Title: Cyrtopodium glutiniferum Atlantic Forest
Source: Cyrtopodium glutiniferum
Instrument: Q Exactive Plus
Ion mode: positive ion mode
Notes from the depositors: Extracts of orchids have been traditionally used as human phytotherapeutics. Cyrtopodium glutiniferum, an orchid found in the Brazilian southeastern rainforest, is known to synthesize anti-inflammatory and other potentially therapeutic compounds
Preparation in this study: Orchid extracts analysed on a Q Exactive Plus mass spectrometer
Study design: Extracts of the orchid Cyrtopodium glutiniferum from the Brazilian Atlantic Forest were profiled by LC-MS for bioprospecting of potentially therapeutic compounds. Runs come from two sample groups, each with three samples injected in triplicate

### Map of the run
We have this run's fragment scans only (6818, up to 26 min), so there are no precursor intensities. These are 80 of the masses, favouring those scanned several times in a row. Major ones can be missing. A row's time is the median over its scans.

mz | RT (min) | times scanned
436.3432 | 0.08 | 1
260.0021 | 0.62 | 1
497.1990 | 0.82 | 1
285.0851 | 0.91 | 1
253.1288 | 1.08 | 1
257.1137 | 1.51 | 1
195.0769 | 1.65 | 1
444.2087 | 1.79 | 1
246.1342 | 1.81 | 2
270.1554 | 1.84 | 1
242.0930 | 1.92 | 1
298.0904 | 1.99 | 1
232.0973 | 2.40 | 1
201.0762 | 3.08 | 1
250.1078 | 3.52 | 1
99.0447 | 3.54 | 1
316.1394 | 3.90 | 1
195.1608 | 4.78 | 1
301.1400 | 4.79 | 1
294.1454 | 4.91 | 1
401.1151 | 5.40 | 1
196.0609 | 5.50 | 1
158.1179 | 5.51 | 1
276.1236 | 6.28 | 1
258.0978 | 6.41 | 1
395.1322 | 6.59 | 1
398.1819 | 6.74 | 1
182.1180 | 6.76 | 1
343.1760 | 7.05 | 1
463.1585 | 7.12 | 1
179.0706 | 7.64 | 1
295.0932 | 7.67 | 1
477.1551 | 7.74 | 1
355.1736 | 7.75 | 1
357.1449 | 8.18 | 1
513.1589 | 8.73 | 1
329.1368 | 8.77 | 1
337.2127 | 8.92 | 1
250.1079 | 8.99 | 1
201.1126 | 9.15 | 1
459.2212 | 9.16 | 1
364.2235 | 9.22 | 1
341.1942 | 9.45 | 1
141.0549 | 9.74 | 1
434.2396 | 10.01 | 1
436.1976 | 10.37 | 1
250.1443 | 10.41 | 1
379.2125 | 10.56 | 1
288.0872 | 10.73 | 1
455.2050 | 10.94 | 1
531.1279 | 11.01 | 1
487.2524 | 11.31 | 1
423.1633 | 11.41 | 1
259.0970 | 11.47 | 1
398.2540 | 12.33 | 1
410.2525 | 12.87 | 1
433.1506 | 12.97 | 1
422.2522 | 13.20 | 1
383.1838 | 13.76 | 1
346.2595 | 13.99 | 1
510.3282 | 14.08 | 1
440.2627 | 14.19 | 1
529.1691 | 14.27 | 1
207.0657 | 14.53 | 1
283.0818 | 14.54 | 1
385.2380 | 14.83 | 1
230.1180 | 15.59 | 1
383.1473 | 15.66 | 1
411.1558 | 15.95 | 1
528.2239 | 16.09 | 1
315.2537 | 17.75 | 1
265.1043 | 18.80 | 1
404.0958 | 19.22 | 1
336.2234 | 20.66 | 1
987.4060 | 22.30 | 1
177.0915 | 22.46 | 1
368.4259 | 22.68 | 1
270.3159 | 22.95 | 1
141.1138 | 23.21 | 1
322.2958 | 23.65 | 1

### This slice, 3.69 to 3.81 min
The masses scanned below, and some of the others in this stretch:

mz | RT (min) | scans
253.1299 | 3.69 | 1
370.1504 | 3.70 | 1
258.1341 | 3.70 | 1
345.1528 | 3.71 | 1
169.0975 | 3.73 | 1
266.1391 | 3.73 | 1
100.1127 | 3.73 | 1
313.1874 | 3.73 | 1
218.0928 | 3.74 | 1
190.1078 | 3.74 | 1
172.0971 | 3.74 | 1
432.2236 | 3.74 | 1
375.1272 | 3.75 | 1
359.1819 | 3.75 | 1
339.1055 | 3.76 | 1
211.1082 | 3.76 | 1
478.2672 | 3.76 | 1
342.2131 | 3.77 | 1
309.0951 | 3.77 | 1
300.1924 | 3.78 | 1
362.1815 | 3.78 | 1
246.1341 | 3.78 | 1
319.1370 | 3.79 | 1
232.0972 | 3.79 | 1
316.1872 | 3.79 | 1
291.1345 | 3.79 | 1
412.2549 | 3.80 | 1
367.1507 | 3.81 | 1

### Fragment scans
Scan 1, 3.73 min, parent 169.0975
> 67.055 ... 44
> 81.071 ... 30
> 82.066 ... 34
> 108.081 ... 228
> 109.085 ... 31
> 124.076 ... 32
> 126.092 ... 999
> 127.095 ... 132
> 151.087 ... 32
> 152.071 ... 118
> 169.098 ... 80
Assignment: The ion is C8H13N2O2+.
Peak assignments: m/z 67.055 C5H7+; m/z 108.081 C7H10N+; m/z 126.092 C7H12NO+; m/z 152.071 C8H10NO2+; m/z 169.098 precursor

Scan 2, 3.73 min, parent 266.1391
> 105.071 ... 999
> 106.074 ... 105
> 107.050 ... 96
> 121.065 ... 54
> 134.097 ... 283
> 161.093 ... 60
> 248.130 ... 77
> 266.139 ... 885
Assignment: The ion is C14H20NO4+.
Peak assignments: m/z 105.071 C8H9+; m/z 107.050 C7H7O+; m/z 121.065 C8H9O+; m/z 134.097 C9H12N+; m/z 248.130 C14H18NO3+; m/z 266.139 precursor

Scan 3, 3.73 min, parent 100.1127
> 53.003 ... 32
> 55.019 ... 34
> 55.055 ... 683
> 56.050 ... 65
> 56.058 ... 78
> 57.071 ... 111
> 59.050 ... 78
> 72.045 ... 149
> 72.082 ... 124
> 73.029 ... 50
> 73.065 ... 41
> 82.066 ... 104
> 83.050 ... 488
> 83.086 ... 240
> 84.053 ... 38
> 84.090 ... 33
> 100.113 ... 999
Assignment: Ion C6H14N+, likely [M+H]+ of C6H13N; structure open.
Peak assignments: m/z 55.055 C4H7+; m/z 56.050 C3H6N+; m/z 57.071 C4H9+; m/z 72.082 C4H10N+; m/z 83.086 C6H11+; m/z 100.113 precursor

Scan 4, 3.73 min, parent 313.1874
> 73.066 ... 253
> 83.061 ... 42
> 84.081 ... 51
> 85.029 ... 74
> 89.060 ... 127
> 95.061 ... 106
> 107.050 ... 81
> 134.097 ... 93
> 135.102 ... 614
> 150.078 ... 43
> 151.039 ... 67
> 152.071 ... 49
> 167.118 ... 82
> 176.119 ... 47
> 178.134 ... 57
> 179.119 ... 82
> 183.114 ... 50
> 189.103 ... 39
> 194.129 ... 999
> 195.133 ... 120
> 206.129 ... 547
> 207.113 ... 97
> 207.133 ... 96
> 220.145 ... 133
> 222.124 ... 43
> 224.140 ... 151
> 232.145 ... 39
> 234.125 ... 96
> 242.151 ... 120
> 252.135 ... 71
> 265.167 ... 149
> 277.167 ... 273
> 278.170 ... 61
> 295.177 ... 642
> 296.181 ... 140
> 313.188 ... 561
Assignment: Tentative composition C14H25N4O4+.
Peak assignments: m/z 73.066 C4H9O+; m/z 83.061 C4H7N2+; m/z 84.081 C5H10N+; m/z 85.029 C4H5O2+; m/z 95.061 C5H7N2+; m/z 107.050 C7H7O+; m/z 134.097 C9H12N+; m/z 135.102 C6H15O3+; m/z 150.078 C5H12NO4+; m/z 151.039 C8H7O3+; m/z 152.071 C8H10NO2+; m/z 167.118 C9H15N2O+; m/z 176.119 C10H14N3+; m/z 178.134 C10H16N3+; m/z 179.119 C10H15N2O+; m/z 183.114 C9H15N2O2+; m/z 194.129 C10H16N3O+; m/z 206.129 C11H16N3O+; m/z 207.113 C11H15N2O2+; m/z 220.145 C12H18N3O+; m/z 222.124 C11H16N3O2+; m/z 224.140 C11H18N3O2+; m/z 234.125 C12H16N3O2+; m/z 242.151 C11H20N3O3+; m/z 252.135 C12H18N3O3+; m/z 265.167 C13H21N4O2+; m/z 277.167 C14H21N4O2+; m/z 295.177 C14H23N4O3+; m/z 313.188 precursor

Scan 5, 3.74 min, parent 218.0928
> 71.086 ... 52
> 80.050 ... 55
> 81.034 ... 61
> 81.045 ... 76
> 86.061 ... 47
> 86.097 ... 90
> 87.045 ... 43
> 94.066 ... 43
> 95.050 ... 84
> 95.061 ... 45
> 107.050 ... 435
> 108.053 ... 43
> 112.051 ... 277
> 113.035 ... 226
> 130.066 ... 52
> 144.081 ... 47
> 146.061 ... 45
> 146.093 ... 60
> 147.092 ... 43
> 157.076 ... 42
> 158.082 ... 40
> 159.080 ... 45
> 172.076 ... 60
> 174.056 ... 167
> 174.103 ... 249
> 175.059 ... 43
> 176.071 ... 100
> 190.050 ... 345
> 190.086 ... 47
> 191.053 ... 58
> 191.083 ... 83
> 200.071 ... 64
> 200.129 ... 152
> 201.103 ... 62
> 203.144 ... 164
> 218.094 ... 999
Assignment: Tentative composition C11H12N3O2+. This spectrum alone may not be enough to confirm it.
Peak assignments: m/z 80.050 C5H6N+; m/z 81.034 C5H5O+; m/z 81.045 C4H5N2+; m/z 86.061 C4H8NO+; m/z 87.045 C4H7O2+; m/z 94.066 C6H8N+; m/z 95.050 C6H7O+; m/z 95.061 C5H7N2+; m/z 107.050 C7H7O+; m/z 112.051 C4H6N3O+; m/z 113.035 C4H5N2O2+; m/z 130.066 C9H8N+; m/z 144.081 C10H10N+; m/z 146.061 C9H8NO+; m/z 147.092 C9H11N2+; m/z 157.076 C10H9N2+; m/z 159.080 C9H9N3+•; m/z 174.056 C10H8NO2+; m/z 174.103 C10H12N3+; m/z 176.071 C10H10NO2+; m/z 191.083 C10H11N2O2+; m/z 218.094 precursor

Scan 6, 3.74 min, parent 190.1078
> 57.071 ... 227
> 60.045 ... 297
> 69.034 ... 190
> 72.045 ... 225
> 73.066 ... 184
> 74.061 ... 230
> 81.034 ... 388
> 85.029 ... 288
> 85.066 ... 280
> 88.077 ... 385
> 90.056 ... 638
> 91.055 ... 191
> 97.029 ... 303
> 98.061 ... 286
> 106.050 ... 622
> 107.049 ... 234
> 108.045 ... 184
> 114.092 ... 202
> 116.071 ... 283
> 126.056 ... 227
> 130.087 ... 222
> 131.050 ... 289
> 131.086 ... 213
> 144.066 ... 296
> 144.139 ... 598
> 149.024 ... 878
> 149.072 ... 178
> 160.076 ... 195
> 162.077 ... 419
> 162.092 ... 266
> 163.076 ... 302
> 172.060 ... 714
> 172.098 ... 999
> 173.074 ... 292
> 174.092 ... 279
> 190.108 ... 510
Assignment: The ion is C8H16NO4+.
Peak assignments: m/z 57.071 C4H9+; m/z 60.045 C2H6NO+; m/z 69.034 C4H5O+; m/z 72.045 C3H6NO+; m/z 73.066 C4H9O+; m/z 74.061 C3H8NO+; m/z 81.034 C5H5O+; m/z 85.029 C4H5O2+; m/z 85.066 C5H9O+; m/z 88.077 C4H10NO+; m/z 90.056 C3H8NO2+; m/z 91.055 C7H7+; m/z 97.029 C5H5O2+; m/z 98.061 C5H8NO+; m/z 106.050 C3H8NO3+; m/z 107.049 C7H7O+; m/z 108.045 C6H6NO+; m/z 114.092 C6H12NO+; m/z 116.071 C5H10NO2+; m/z 126.056 C6H8NO2+; m/z 130.087 C6H12NO2+; m/z 144.066 C6H10NO3+; m/z 162.077 C6H12NO4+; m/z 172.098 C8H14NO3+; m/z 190.108 precursor

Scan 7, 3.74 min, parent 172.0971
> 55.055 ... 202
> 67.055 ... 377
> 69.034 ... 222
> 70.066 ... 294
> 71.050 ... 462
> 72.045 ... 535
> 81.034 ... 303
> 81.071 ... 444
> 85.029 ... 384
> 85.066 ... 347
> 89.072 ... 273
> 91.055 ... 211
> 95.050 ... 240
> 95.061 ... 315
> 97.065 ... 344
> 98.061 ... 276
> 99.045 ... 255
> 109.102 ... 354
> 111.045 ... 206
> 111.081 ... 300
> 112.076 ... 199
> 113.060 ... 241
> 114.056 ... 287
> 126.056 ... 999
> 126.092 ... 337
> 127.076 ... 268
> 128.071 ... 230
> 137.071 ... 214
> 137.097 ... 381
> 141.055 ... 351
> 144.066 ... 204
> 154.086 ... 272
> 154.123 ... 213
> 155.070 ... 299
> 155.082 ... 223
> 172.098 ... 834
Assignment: The ion is C8H14NO3+.
Peak assignments: m/z 55.055 C4H7+; m/z 67.055 C5H7+; m/z 69.034 C4H5O+; m/z 70.066 C4H8N+; m/z 71.050 C4H7O+; m/z 72.045 C3H6NO+; m/z 81.034 C5H5O+; m/z 81.071 C6H9+; m/z 85.029 C4H5O2+; m/z 85.066 C5H9O+; m/z 91.055 C7H7+; m/z 95.050 C6H7O+; m/z 97.065 C6H9O+; m/z 98.061 C5H8NO+; m/z 99.045 C5H7O2+; m/z 111.045 C6H7O2+; m/z 111.081 C7H11O+; m/z 112.076 C6H10NO+; m/z 113.060 C6H9O2+; m/z 114.056 C5H8NO2+; m/z 126.056 C6H8NO2+; m/z 126.092 C7H12NO+; m/z 127.076 C7H11O2+; m/z 128.071 C6H10NO2+; m/z 141.055 C7H9O3+; m/z 144.066 C6H10NO3+; m/z 154.086 C8H12NO2+; m/z 155.070 C8H11O3+; m/z 172.098 precursor

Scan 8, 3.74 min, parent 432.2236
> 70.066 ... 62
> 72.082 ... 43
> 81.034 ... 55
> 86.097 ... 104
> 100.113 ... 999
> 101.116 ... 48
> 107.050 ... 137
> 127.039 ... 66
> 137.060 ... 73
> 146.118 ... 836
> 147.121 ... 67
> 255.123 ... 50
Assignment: Small ions: 146.118 C7H16NO2+, 107.050 C7H7O+, 100.113 C6H14N+, 86.097 C5H12N+, 81.034 C5H5O+, 70.066 C4H8N+.

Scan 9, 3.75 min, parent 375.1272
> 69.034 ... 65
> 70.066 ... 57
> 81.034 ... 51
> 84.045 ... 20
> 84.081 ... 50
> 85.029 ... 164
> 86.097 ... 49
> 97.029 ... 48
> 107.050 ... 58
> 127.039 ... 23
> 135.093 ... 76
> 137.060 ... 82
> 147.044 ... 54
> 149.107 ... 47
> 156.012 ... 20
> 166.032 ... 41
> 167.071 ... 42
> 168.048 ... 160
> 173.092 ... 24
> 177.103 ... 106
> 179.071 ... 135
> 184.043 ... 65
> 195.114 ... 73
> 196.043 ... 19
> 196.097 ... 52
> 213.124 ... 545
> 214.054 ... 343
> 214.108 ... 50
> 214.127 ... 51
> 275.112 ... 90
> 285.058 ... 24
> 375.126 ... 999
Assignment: Small ions: 137.060 C8H9O2+, 135.093 C8H11N2+, 107.050 C7H7O+, 97.029 C5H5O2+, 86.097 C5H12N+, 85.029 C4H5O2+, 84.081 C5H10N+, 81.034 C5H5O+, 70.066 C4H8N+, 69.034 C4H5O+.

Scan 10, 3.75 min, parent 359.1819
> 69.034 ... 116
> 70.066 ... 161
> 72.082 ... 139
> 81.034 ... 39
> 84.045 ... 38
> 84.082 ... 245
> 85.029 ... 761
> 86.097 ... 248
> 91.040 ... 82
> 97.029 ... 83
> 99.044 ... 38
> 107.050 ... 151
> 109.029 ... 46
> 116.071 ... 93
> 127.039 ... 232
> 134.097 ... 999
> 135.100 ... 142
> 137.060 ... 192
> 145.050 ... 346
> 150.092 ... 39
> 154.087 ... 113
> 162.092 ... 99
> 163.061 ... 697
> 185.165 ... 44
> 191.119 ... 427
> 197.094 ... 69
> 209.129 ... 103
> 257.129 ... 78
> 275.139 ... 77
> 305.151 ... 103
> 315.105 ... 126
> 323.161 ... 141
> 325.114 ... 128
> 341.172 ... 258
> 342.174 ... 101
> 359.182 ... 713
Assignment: Ion C16H27N2O7+, likely [M+H]+ of C16H26N2O7; structure open.
Peak assignments: m/z 69.034 C4H5O+; m/z 70.066 C4H8N+; m/z 72.082 C4H10N+; m/z 84.082 C5H10N+; m/z 85.029 C4H5O2+; m/z 86.097 C5H12N+; m/z 91.040 C3H7O3+; m/z 97.029 C5H5O2+; m/z 107.050 C7H7O+; m/z 109.029 C6H5O2+; m/z 116.071 C5H10NO2+; m/z 127.039 C6H7O3+; m/z 134.097 C9H12N+; m/z 137.060 C8H9O2+; m/z 145.050 C6H9O4+; m/z 154.087 C8H12NO2+; m/z 162.092 C10H12NO+; m/z 163.061 C6H11O5+; m/z 185.165 C10H21N2O+; m/z 191.119 C11H15N2O+; m/z 197.094 C9H13N2O3+; m/z 209.129 C11H17N2O2+; m/z 305.151 C16H21N2O4+; m/z 323.161 C16H23N2O5+; m/z 341.172 C16H25N2O6+; m/z 359.182 precursor

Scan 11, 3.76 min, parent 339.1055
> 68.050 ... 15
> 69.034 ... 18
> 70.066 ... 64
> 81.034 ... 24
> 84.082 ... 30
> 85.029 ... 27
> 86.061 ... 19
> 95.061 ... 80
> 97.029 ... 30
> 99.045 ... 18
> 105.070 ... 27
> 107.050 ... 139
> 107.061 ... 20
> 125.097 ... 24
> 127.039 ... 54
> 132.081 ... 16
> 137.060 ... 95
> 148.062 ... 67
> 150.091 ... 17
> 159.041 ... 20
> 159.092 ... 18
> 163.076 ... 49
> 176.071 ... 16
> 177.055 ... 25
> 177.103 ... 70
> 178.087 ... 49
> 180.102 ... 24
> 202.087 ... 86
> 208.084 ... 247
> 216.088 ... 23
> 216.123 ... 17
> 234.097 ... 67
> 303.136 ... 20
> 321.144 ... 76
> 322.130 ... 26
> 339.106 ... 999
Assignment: Small ions: 148.062 C6H6N5+, 127.039 C6H7O3+, 125.097 C8H13O+, 107.061 C6H7N2+, 107.050 C7H7O+, 105.070 C8H9+, 99.045 C5H7O2+, 97.029 C5H5O2+, 95.061 C5H7N2+, 85.029 C4H5O2+, 84.082 C5H10N+, 81.034 C5H5O+, 70.066 C4H8N+, 69.034 C4H5O+, 68.050 C4H6N+. Commonly read as 70.066 (proline immonium), though other structures fit. Tentative formulas, best first: C12H15N6O6+, score 0.11.

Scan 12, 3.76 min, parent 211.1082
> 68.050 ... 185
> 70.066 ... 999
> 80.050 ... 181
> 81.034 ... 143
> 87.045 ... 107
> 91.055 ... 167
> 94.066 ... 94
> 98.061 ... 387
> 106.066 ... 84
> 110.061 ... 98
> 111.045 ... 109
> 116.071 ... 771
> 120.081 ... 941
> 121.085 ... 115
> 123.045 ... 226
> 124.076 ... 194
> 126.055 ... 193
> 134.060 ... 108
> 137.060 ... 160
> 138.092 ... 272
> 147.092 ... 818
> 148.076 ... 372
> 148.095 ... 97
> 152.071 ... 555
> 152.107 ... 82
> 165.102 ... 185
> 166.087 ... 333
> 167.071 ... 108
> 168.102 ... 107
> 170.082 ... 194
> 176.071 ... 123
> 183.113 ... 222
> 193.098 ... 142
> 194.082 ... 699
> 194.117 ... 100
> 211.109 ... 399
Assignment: Ion C10H15N2O3+, likely [M+H]+ of C10H14N2O3; structure open.
Peak assignments: m/z 68.050 C4H6N+; m/z 70.066 C4H8N+; m/z 80.050 C5H6N+; m/z 81.034 C5H5O+; m/z 87.045 C4H7O2+; m/z 91.055 C7H7+; m/z 94.066 C6H8N+; m/z 98.061 C5H8NO+; m/z 106.066 C7H8N+; m/z 110.061 C6H8NO+; m/z 111.045 C6H7O2+; m/z 116.071 C5H10NO2+; m/z 120.081 C8H10N+; m/z 123.045 C7H7O2+; m/z 124.076 C7H10NO+; m/z 126.055 C6H8NO2+; m/z 134.060 C8H8NO+; m/z 137.060 C8H9O2+; m/z 138.092 C8H12NO+; m/z 147.092 C9H11N2+; m/z 148.076 C9H10NO+; m/z 152.071 C8H10NO2+; m/z 165.102 C9H13N2O+; m/z 166.087 C9H12NO2+; m/z 167.071 C9H11O3+; m/z 168.102 C9H14NO2+; m/z 170.082 C8H12NO3+; m/z 176.071 C10H10NO2+; m/z 183.113 C9H15N2O2+; m/z 193.098 C10H13N2O2+; m/z 194.082 C10H12NO3+; m/z 211.109 precursor

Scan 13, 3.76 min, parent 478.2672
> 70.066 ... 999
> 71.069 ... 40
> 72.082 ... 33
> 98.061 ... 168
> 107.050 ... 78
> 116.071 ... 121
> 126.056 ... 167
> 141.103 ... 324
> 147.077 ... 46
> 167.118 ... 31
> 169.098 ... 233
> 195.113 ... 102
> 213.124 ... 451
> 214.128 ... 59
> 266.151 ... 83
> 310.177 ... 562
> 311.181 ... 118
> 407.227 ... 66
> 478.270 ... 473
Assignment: Ion C23H36N5O6+, likely [M+H]+ of C23H35N5O6; structure open. Likely class: Polypeptides.
Chance of each structure for C23H35N5O6 [M+H]+: CC(N)C(=O)N1CCCC1C(=O)N1CCCC1C(=O)N1CCCC1C(=O)N1CCCC1C(=O)O (52%); other (48%)
Peak assignments: m/z 70.066 C4H8N+; m/z 98.061 C5H8NO+; m/z 107.050 C7H7O+; m/z 116.071 C5H10NO2+; m/z 126.056 C6H8NO2+; m/z 141.103 C7H13N2O+; m/z 147.077 C5H11N2O3+; m/z 169.098 C8H13N2O2+; m/z 195.113 C10H15N2O2+; m/z 213.124 C10H17N2O3+; m/z 266.151 C13H20N3O3+; m/z 310.177 C15H24N3O4+; m/z 478.270 precursor

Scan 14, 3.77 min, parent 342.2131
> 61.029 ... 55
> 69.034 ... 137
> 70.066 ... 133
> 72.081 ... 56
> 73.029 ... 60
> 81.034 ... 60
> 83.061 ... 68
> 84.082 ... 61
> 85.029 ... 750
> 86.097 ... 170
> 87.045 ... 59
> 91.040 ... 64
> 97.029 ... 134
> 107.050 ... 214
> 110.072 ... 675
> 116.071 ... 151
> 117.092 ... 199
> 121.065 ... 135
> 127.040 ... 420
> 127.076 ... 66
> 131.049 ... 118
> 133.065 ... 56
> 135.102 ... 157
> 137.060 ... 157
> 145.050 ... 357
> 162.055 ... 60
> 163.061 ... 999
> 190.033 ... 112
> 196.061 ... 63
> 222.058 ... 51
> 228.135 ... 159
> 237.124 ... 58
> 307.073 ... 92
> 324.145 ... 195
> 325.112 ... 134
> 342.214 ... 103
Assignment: Tentative composition C14H32NO8+. Another ion of the same compound would help confirm this.
Peak assignments: m/z 61.029 C2H5O2+; m/z 69.034 C4H5O+; m/z 70.066 C4H8N+; m/z 72.081 C4H10N+; m/z 73.029 C3H5O2+; m/z 81.034 C5H5O+; m/z 84.082 C5H10N+; m/z 85.029 C4H5O2+; m/z 86.097 C5H12N+; m/z 87.045 C4H7O2+; m/z 91.040 C3H7O3+; m/z 97.029 C5H5O2+; m/z 107.050 C7H7O+; m/z 116.071 C5H10NO2+; m/z 117.092 C6H13O2+; m/z 121.065 C8H9O+; m/z 127.040 C6H7O3+; m/z 127.076 C7H11O2+; m/z 131.049 C9H7O+; m/z 133.065 C9H9O+; m/z 135.102 C6H15O3+; m/z 137.060 C8H9O2+; m/z 145.050 C6H9O4+; m/z 162.055 C9H8NO2+; m/z 163.061 C6H11O5+; m/z 342.214 precursor

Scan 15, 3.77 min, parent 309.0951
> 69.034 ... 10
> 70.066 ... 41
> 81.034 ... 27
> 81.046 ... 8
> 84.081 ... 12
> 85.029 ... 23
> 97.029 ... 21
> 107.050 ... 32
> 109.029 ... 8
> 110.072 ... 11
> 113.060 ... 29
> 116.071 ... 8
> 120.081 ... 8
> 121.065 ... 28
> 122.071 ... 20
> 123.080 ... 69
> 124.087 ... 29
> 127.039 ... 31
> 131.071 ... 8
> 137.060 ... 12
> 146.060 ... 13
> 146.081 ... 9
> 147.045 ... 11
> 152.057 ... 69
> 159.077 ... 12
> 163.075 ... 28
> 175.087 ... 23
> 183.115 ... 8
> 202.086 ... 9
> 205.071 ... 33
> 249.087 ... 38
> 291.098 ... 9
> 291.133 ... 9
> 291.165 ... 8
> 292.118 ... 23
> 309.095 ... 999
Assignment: Small ions: 159.077 C6H11N2O3+, 131.071 C6H11O3+, 127.039 C6H7O3+, 121.065 C8H9O+, 120.081 C8H10N+, 116.071 C5H10NO2+, 113.060 C6H9O2+, 110.072 C5H8N3+, 109.029 C6H5O2+, 107.050 C7H7O+, 97.029 C5H5O2+, 85.029 C4H5O2+, 84.081 C5H10N+, 81.046 C4H5N2+, 81.034 C5H5O+, 70.066 C4H8N+, 69.034 C4H5O+. Commonly read as 110.072 (histidine immonium), 84.081 (lysine or pipecolate immonium), 70.066 (proline immonium), though other structures fit. Tentative formulas, best first: C11H13N6O5+, score 0.26.

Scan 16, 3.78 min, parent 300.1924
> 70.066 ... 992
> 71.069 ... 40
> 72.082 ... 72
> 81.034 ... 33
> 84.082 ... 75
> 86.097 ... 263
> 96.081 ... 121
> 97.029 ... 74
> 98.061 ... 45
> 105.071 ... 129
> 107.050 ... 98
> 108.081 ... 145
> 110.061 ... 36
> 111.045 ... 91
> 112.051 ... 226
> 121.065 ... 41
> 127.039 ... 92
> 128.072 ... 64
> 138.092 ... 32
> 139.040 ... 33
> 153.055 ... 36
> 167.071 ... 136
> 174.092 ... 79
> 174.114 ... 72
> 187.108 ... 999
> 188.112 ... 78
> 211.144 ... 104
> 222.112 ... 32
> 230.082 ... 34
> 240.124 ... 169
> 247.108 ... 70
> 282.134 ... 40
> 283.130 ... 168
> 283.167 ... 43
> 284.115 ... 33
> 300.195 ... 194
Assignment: Ion C14H26N3O4+, likely [M+H]+ of C14H25N3O4; structure open.
Peak assignments: m/z 70.066 C4H8N+; m/z 72.082 C4H10N+; m/z 84.082 C5H10N+; m/z 86.097 C5H12N+; m/z 96.081 C6H10N+; m/z 97.029 C5H5O2+; m/z 98.061 C5H8NO+; m/z 105.071 C8H9+; m/z 107.050 C7H7O+; m/z 108.081 C7H10N+; m/z 111.045 C6H7O2+; m/z 112.051 C4H6N3O+; m/z 121.065 C8H9O+; m/z 127.039 C6H7O3+; m/z 128.072 C6H10NO2+; m/z 167.071 C9H11O3+; m/z 174.092 C11H12NO+; m/z 174.114 C8H16NO3+; m/z 187.108 C8H15N2O3+; m/z 211.144 C11H19N2O2+; m/z 240.124 C12H18NO4+; m/z 283.167 C14H23N2O4+; m/z 300.195 precursor

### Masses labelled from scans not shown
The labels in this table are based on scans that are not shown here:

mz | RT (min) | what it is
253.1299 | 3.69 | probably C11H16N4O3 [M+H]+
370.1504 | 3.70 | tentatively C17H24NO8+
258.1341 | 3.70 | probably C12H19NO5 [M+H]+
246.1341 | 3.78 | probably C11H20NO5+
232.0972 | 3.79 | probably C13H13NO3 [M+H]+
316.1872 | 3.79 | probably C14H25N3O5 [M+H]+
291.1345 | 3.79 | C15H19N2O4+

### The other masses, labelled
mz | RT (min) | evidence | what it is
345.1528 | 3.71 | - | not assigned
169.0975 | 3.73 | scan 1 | C8H13N2O2+
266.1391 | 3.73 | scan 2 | C14H20NO4+
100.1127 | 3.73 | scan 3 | probably C6H13N [M+H]+
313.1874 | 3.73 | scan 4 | tentatively C14H25N4O4+
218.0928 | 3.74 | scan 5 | tentatively C11H12N3O2+
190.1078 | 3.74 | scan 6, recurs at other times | C8H16NO4+ (perhaps background, or a peak's tail)
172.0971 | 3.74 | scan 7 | C8H14NO3+
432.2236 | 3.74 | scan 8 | not assigned
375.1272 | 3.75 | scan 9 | not assigned
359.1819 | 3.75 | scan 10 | probably C16H26N2O7 [M+H]+
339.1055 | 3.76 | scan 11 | not assigned
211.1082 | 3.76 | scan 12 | probably C10H14N2O3 [M+H]+
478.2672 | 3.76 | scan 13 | probably C23H35N5O6 [M+H]+
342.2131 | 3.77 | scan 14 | tentatively C14H32NO8+
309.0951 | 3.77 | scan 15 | not assigned
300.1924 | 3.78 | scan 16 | probably C14H25N3O4 [M+H]+
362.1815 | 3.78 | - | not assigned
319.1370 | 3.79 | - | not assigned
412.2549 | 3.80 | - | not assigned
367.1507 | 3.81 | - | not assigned